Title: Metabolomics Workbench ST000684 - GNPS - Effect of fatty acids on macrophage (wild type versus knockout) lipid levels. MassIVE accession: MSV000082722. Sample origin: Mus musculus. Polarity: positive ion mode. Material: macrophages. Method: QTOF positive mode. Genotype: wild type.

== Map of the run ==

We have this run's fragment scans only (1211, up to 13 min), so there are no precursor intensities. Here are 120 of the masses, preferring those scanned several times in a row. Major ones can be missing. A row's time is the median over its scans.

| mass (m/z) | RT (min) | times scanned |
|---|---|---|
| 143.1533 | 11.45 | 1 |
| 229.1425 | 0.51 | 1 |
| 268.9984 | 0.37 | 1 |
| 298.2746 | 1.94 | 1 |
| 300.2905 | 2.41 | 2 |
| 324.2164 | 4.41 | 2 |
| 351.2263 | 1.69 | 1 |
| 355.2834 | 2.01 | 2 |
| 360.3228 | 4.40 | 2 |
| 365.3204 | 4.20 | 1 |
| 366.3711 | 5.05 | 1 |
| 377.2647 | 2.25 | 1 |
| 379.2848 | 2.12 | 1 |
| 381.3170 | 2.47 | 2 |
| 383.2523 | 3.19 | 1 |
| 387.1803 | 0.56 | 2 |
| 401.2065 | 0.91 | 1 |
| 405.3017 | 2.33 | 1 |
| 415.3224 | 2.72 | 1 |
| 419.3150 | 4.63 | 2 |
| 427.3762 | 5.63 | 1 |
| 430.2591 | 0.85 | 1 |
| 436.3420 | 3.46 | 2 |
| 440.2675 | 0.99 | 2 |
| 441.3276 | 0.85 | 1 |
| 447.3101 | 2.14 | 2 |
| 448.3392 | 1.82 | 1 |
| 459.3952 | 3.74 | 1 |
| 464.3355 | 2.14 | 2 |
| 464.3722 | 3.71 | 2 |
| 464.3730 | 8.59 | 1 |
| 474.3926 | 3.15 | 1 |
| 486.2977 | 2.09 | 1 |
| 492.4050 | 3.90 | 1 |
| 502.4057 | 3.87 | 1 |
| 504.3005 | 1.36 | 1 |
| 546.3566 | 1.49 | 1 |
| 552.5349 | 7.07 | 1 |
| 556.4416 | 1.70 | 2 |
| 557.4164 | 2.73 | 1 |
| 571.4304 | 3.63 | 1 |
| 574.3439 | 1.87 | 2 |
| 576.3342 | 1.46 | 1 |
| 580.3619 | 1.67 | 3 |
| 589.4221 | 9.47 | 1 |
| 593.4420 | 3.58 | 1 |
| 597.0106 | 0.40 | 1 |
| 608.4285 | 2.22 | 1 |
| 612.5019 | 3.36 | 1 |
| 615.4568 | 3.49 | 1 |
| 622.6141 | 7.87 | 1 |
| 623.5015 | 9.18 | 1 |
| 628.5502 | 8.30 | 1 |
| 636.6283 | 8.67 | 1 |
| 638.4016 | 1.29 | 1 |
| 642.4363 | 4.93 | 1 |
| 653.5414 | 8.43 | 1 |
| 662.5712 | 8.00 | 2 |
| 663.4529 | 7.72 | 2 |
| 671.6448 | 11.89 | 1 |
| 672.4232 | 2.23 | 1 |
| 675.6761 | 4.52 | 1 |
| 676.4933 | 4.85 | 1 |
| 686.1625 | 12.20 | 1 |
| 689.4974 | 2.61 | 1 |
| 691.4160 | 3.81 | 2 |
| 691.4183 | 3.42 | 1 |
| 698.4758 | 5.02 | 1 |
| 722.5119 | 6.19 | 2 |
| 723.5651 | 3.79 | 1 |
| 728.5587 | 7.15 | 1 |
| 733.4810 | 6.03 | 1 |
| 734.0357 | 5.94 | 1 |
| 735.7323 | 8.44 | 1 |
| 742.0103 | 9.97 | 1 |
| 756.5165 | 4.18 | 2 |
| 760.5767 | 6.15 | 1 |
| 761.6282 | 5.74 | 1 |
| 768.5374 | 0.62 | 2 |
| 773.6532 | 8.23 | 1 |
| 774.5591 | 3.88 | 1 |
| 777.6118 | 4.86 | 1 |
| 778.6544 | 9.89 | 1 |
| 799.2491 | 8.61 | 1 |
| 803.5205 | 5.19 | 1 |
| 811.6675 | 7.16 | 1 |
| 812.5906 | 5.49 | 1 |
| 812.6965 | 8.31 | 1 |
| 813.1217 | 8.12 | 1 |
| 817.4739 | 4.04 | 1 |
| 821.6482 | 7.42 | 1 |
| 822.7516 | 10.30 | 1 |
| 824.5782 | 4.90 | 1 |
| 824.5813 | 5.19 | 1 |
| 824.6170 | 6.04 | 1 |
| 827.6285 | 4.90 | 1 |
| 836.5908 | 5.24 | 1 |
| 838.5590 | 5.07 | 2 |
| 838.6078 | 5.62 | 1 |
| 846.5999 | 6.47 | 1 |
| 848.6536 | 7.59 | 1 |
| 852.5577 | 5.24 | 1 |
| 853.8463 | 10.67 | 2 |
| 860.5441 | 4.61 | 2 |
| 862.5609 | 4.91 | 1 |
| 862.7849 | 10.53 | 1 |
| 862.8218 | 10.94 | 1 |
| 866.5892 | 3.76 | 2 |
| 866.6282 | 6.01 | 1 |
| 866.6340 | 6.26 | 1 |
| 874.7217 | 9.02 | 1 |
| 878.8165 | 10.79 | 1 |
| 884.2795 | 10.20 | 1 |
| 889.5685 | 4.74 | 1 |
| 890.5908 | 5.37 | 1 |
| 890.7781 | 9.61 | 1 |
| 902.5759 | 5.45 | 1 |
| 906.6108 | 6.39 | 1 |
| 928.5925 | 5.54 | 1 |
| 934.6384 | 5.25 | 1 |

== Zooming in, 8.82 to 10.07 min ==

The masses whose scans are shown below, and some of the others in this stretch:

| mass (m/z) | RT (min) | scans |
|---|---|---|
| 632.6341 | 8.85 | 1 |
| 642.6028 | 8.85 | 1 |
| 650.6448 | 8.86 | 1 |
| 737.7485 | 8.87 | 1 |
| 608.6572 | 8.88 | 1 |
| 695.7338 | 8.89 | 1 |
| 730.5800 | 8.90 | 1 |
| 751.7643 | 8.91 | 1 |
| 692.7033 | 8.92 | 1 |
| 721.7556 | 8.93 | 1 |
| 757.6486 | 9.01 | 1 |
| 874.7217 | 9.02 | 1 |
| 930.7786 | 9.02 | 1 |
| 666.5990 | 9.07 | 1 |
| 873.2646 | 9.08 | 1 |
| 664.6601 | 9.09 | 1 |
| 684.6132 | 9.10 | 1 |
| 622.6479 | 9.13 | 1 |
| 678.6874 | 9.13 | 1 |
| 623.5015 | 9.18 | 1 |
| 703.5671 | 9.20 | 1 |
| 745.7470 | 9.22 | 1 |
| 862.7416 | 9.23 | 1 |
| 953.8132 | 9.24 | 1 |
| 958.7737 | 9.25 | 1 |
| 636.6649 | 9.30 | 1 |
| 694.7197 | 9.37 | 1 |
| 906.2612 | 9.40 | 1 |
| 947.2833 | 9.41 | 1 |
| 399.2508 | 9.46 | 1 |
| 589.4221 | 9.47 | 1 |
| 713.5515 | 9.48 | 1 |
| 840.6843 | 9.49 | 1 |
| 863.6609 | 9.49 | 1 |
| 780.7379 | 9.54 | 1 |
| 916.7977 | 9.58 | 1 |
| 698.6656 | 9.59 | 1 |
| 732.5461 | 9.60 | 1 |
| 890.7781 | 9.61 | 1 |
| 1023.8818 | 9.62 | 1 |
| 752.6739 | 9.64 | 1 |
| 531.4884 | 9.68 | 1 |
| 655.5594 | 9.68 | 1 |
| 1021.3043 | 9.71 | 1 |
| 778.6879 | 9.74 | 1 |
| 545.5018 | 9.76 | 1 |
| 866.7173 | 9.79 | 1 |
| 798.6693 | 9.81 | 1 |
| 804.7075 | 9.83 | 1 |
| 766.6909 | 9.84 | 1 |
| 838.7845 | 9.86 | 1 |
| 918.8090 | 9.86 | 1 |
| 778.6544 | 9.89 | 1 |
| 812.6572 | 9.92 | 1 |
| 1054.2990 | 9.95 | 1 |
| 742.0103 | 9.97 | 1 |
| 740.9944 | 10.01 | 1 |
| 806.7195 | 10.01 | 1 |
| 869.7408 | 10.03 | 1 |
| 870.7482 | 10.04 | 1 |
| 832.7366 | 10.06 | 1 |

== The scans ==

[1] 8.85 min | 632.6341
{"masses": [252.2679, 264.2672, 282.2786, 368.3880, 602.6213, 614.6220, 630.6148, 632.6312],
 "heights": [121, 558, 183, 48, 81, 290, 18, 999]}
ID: Ion formula C42H82NO2+; adduct and structure open. (p = 1.00). Class: Sphingolipids.
Peak formulas, by exact mass: 632.6312 C42H82NO2+ (precursor); 614.6220 C42H80NO+ (H2O lost); 602.6213 C41H80NO+ (CH2O lost); 368.3880 C24H50NO+; 282.2786 C18H36NO+; 264.2672 C18H34N+; 252.2679 C17H34N+

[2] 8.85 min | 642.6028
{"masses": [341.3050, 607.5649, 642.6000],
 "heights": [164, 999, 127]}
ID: Best ion formula, uncertain: C39H80NO5+.
Peak formulas, by exact mass: 642.6000 C39H80NO5+ (precursor); 607.5649 C39H75O4+ (H2O + NH3 lost); 341.3050 C21H41O3+

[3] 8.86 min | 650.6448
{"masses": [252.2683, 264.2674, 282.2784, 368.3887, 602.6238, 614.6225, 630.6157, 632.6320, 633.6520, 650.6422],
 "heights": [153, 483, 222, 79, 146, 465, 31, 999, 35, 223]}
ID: Fragments are those of a ceramide. Mass fits Cer 18:1;O2/24:0, C42H83NO3, as [M+H]+.
Peak formulas, by exact mass: 650.6422 C42H84NO3+ (precursor); 632.6320 C42H82NO2+ (H2O lost); 614.6225 C42H80NO+ (2 H2O lost); 602.6238 C41H80NO+ (CH4O2 lost); 368.3887 C24H50NO+; 282.2784 C18H36NO+; 264.2674 C18H34N+; 252.2683 C17H34N+

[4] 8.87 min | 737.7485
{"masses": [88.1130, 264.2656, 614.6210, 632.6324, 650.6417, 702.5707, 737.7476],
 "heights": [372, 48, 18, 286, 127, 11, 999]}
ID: By mass alone: 88.1130 C5H14N+. Tentative formulas, best first: C47H97N2O3+ 0.24.

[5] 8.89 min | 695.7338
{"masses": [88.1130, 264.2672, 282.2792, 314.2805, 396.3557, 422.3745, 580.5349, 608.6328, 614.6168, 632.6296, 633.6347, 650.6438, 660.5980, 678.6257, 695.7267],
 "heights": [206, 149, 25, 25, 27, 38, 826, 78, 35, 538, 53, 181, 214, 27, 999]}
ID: Reads as inorganic or metal-containing ion. (p = 0.80)

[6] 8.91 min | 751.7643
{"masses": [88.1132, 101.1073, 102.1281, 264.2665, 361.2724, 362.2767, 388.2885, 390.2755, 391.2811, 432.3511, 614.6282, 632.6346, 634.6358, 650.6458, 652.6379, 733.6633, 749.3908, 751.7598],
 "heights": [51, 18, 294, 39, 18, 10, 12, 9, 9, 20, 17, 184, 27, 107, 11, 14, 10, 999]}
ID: By mass alone: 102.1281 C6H16N+, 101.1073 C5H13N2+. Tentative formulas, best first: C48H99N2O3+ 0.23.

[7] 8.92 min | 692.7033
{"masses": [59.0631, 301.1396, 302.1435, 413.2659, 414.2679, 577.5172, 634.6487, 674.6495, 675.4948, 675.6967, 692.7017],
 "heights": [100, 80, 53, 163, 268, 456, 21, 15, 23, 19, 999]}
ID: Best ion formula, uncertain: C44H90N3O2+. Another ion of the same compound would help confirm this.

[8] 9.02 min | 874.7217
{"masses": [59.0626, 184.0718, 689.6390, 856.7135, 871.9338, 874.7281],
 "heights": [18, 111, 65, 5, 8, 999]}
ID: [M+H]+ of PC 42:0, C50H100NO8P (rule-based lipid annotation).
Peak formulas, by exact mass: 874.7281 C50H101NO8P+ (precursor); 856.7135 C50H99NO7P+ (H2O lost)

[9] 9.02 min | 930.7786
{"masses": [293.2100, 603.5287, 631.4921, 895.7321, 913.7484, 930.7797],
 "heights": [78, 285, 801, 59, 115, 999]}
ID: Best ion formula, uncertain: C57H104NO8+.
Peak formulas, by exact mass: 930.7797 C57H104NO8+ (precursor); 913.7484 C57H101O8+ (NH3 lost); 895.7321 C57H99O7+ (H2O + NH3 lost); 631.4921 C39H67O6+; 293.2100 C18H29O3+

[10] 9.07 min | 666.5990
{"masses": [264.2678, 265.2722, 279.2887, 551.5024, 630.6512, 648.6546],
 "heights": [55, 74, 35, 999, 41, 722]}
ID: Reads as inorganic or metal-containing ion. (p = 0.80)

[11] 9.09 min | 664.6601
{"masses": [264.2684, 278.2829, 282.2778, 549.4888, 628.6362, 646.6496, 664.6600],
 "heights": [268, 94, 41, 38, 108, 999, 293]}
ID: Ion C43H86NO3+, likely [M+H]+ of C43H85NO3; structure open. (p = 0.98).
Peak formulas, by exact mass: 664.6600 C43H86NO3+ (precursor); 646.6496 C43H84NO2+ (H2O lost); 628.6362 C43H82NO+ (2 H2O lost); 282.2778 C18H36NO+; 278.2829 C19H36N+; 264.2684 C18H34N+

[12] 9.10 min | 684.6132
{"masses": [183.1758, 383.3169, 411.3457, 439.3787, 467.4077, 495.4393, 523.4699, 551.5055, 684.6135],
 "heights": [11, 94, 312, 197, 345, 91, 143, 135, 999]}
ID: Ion formula C41H82NO6+; adduct and structure open. (p = 1.00).
Peak formulas, by exact mass: 684.6135 C41H82NO6+ (precursor); 523.4699 C33H63O4+ (C8H19NO2 lost); 495.4393 C31H59O4+ (C10H23NO2 lost); 467.4077 C29H55O4+; 439.3787 C27H51O4+; 411.3457 C25H47O4+; 383.3169 C23H43O4+

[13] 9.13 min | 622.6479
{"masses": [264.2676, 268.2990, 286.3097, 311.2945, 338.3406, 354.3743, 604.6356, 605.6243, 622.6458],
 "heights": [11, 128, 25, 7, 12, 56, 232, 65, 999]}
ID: Ion C41H84NO2+, likely [M+H]+ of C41H83NO2; structure open. (p = 0.96). Class: Fatty Acyls.
Peak formulas, by exact mass: 622.6458 C41H84NO2+ (precursor); 605.6243 C41H81O2+ (NH3 lost); 604.6356 C41H82NO+ (H2O lost); 354.3743 C23H48NO+; 338.3406 C22H44NO+; 286.3097 C18H40NO+; 268.2990 C18H38N+; 264.2676 C18H34N+
Structure candidates for C41H83NO2 [M+H]+, most likely first: CCCCCCCCCCCCCCCCCCCCCCC(=O)NC(C)C(O)CCCCCCCCCCCCCCC (in silico) 0.19; other 0.81

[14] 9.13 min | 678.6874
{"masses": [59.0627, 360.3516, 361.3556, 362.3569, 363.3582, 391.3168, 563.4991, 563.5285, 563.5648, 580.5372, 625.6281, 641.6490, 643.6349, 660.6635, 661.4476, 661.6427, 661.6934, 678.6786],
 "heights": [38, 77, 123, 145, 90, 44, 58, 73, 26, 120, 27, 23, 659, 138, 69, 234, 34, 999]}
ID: Reads as inorganic or metal-containing ion. This scan alone may not settle the call. (p = 0.75)

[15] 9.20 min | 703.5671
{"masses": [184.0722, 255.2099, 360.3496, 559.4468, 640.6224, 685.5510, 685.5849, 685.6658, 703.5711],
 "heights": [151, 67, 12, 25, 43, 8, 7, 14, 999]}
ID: Tentative formulas, best first: C47H75O4+ 0.12.

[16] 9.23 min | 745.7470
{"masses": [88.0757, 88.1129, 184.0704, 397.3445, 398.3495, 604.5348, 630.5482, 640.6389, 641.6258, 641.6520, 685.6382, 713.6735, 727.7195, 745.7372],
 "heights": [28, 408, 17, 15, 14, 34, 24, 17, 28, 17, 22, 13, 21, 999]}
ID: By mass alone: 88.1129 C5H14N+, 88.0757 C4H10NO+.

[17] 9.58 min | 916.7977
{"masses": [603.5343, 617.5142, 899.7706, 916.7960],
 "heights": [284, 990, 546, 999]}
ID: Ion C57H106NO7+, likely [M+NH4]+ of C57H102O7; structure open. (p = 0.95). Class: Glycerolipids.
Peak formulas, by exact mass: 916.7960 C57H106NO7+ (precursor); 899.7706 C57H103O7+ (NH3 lost); 617.5142 C39H69O5+; 603.5343 C39H71O4+

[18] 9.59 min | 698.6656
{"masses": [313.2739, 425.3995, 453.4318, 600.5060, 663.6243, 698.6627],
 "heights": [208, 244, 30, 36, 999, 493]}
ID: [M+NH4]+ of DG 16:0_24:0, C43H84O5 (rule-based lipid annotation).
Peak formulas, by exact mass: 698.6627 C43H88NO5+ (precursor); 663.6243 C43H83O4+ (H2O + NH3 lost); 425.3995 C27H53O3+; 313.2739 C19H37O3+

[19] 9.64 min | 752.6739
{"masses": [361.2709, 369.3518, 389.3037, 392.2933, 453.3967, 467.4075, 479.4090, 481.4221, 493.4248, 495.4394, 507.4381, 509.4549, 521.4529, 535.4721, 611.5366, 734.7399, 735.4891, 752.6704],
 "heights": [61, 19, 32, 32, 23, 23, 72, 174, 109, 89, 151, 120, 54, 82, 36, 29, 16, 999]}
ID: Lipid: TG 43:1 (C46H86O6, [M+NH4]+).
Peak formulas, by exact mass: 752.6704 C46H90NO6+ (precursor); 535.4721 C34H63O4+; 521.4529 C33H61O4+; 509.4549 C32H61O4+; 507.4381 C32H59O4+; 495.4394 C31H59O4+; 493.4248 C31H57O4+; 481.4221 C30H57O4+; 479.4090 C30H55O4+; 467.4075 C29H55O4+; 389.3037 C25H41O3+; 369.3518 C27H45+

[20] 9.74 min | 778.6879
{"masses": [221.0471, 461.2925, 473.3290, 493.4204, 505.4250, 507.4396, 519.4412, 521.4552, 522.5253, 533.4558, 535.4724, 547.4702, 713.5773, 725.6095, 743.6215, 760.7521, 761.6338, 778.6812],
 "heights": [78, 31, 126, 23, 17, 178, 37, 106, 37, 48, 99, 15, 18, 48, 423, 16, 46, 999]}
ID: [M+NH4]+ of TG 45:2, C48H88O6 (rule-based lipid annotation).
Peak formulas, by exact mass: 535.4724 C34H63O4+; 533.4558 C34H61O4+; 522.5253 C34H68NO2+; 521.4552 C33H61O4+; 519.4412 C33H59O4+; 507.4396 C32H59O4+; 505.4250 C32H57O4+

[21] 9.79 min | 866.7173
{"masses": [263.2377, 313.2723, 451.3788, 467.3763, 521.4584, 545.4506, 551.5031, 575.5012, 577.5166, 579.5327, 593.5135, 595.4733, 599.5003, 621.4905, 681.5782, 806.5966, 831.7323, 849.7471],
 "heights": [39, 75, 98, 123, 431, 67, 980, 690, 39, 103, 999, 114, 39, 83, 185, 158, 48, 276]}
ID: Ion formula C55H96NO6+; adduct and structure open. (p = 0.92).
Peak formulas, by exact mass: 681.5782 C45H77O4+ (C10H19NO2 lost); 621.4905 C41H65O4+; 595.4733 C39H63O4+; 593.5135 C37H69O5+; 579.5327 C37H71O4+; 575.5012 C37H67O4+; 551.5031 C35H67O4+; 467.3763 C31H49NO2+•; 451.3788 C28H51O4+; 313.2723 C19H37O3+

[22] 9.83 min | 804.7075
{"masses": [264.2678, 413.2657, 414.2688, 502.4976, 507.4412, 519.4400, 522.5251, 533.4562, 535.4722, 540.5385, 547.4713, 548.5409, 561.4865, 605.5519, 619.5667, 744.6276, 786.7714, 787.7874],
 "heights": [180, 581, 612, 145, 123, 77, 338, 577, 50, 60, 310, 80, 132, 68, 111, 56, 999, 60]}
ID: Ion formula C50H94NO6+; adduct and structure open. (p = 1.00).
Peak formulas, by exact mass: 619.5667 C40H75O4+ (C10H19NO2 lost); 605.5519 C39H73O4+ (C11H21NO2 lost); 561.4865 C36H65O4+; 548.5409 C36H70NO2+; 547.4713 C35H63O4+; 535.4722 C34H63O4+; 533.4562 C34H61O4+; 522.5251 C34H68NO2+; 519.4400 C33H59O4+; 507.4412 C32H59O4+; 502.4976 C34H64NO+; 413.2657 C26H37O4+; 264.2678 C18H34N+

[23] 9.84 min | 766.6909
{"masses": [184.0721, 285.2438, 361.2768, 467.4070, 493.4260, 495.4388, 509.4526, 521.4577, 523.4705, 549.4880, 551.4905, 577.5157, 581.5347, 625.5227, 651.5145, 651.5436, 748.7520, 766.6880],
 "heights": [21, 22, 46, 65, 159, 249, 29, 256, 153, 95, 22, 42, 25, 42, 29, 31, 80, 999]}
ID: triacylglycerol; TG 44:1; C47H88O6; [M+NH4]+.
Peak formulas, by exact mass: 766.6880 C47H92NO6+ (precursor); 577.5157 C37H69O4+ (C10H23NO2 lost); 549.4880 C35H65O4+; 523.4705 C33H63O4+; 521.4577 C33H61O4+; 495.4388 C31H59O4+; 493.4260 C31H57O4+; 467.4070 C29H55O4+; 285.2438 C17H33O3+

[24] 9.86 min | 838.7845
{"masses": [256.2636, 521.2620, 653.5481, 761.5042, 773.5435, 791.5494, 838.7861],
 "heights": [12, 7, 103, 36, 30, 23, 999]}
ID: Best ion formula, uncertain: C52H104NO6+.

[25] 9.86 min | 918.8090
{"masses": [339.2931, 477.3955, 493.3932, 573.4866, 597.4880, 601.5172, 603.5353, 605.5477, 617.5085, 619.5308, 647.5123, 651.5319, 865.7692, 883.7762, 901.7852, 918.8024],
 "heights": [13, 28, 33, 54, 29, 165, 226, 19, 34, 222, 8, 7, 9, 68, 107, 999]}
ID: [M+NH4]+ of C57H104O7. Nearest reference: TG 54:3;O; the fit is partial.
Peak formulas, by exact mass: 918.8024 C57H108NO7+ (precursor); 619.5308 C39H71O5+; 603.5353 C39H71O4+; 601.5172 C39H69O4+; 573.4866 C37H65O4+; 493.3932 C33H51NO2+•

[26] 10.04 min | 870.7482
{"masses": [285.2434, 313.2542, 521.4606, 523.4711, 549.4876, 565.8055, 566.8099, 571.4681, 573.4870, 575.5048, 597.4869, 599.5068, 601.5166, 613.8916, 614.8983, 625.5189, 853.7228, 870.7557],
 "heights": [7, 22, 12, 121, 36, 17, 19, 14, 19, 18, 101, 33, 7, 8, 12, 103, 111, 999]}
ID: Ion C55H100NO6+, likely [M+NH4]+ of C55H96O6; structure open. (p = 0.94). Class: Glycerolipids.
Peak formulas, by exact mass: 870.7557 C55H100NO6+ (precursor); 853.7228 C55H97O6+ (NH3 lost); 625.5189 C41H69O4+; 601.5166 C39H69O4+; 597.4869 C39H65O4+; 575.5048 C37H67O4+; 573.4870 C37H65O4+; 571.4681 C37H63O4+; 549.4876 C35H65O4+; 523.4711 C33H63O4+; 521.4606 C36H59NO+•; 313.2542 C22H33O+; 285.2434 C17H33O3+

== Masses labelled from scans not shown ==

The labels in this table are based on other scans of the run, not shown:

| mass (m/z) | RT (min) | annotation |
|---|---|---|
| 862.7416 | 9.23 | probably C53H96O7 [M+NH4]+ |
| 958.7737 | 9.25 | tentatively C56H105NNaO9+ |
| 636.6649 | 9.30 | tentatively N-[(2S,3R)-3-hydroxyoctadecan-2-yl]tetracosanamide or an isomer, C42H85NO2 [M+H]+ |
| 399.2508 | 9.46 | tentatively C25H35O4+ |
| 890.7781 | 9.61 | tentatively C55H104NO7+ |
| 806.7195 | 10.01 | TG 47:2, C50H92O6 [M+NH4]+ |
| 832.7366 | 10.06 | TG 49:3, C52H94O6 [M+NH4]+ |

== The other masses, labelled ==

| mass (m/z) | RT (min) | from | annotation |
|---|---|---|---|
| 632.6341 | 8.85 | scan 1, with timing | probably [M+H-H2O]+ of the molecule that gives 650.6448 (Cer 18:1;O2/24:0) |
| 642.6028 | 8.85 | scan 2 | tentatively C39H80NO5+ |
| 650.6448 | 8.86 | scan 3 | Cer 18:1;O2/24:0, C42H83NO3 [M+H]+ |
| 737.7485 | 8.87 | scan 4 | unknown |
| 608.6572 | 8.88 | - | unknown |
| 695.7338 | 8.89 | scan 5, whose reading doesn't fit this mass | unknown |
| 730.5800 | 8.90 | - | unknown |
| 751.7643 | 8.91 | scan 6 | unknown |
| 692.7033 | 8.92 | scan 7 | tentatively C44H90N3O2+ |
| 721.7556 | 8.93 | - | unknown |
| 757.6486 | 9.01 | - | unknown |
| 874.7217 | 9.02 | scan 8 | PC 42:0, C50H100NO8P [M+H]+ |
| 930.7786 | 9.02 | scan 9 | tentatively C57H104NO8+ |
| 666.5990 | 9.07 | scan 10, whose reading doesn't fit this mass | unknown |
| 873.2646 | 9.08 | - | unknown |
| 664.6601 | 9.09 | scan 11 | probably C43H85NO3 [M+H]+ |
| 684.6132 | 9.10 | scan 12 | C41H82NO6+ |
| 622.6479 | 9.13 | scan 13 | probably C41H83NO2 [M+H]+ |
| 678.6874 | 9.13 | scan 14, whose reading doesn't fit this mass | unknown |
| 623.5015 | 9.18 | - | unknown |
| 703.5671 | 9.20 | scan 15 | unknown |
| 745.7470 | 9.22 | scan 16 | unknown |
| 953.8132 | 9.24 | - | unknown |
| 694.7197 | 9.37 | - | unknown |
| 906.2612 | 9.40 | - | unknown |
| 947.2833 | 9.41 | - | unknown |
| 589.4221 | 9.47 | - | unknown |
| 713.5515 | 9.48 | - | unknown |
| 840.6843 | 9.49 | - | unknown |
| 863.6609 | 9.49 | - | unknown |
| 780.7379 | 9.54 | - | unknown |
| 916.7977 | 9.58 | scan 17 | probably C57H102O7 [M+NH4]+ |
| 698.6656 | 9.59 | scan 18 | DG 16:0_24:0, C43H84O5 [M+NH4]+ |
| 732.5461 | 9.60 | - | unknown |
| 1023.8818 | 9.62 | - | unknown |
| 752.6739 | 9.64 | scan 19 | TG 43:1, C46H86O6 [M+NH4]+ |
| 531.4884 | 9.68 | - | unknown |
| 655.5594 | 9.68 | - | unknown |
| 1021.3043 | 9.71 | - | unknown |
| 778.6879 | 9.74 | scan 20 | TG 45:2, C48H88O6 [M+NH4]+ |
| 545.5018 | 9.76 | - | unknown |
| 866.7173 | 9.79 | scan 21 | C55H96NO6+ |
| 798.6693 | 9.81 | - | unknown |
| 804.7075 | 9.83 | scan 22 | C50H94NO6+ |
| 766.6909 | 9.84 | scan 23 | TG 44:1, C47H88O6 [M+NH4]+ |
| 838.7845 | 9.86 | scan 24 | tentatively C52H104NO6+ |
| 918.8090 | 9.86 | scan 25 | tentatively TG 54:3;O or an isomer, C57H104O7 [M+NH4]+ |
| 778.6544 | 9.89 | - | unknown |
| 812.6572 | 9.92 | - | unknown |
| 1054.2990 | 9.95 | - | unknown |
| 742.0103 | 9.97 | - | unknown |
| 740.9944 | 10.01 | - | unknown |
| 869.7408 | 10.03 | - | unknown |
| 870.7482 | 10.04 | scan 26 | probably C55H96O6 [M+NH4]+ |

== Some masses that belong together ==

- At 8.86 min, 2 masses probably come from one molecule, Cer 18:1;O2/24:0 (C42H83NO3): 650.6448 [M+H]+ and 632.6341 [M+H-H2O]+.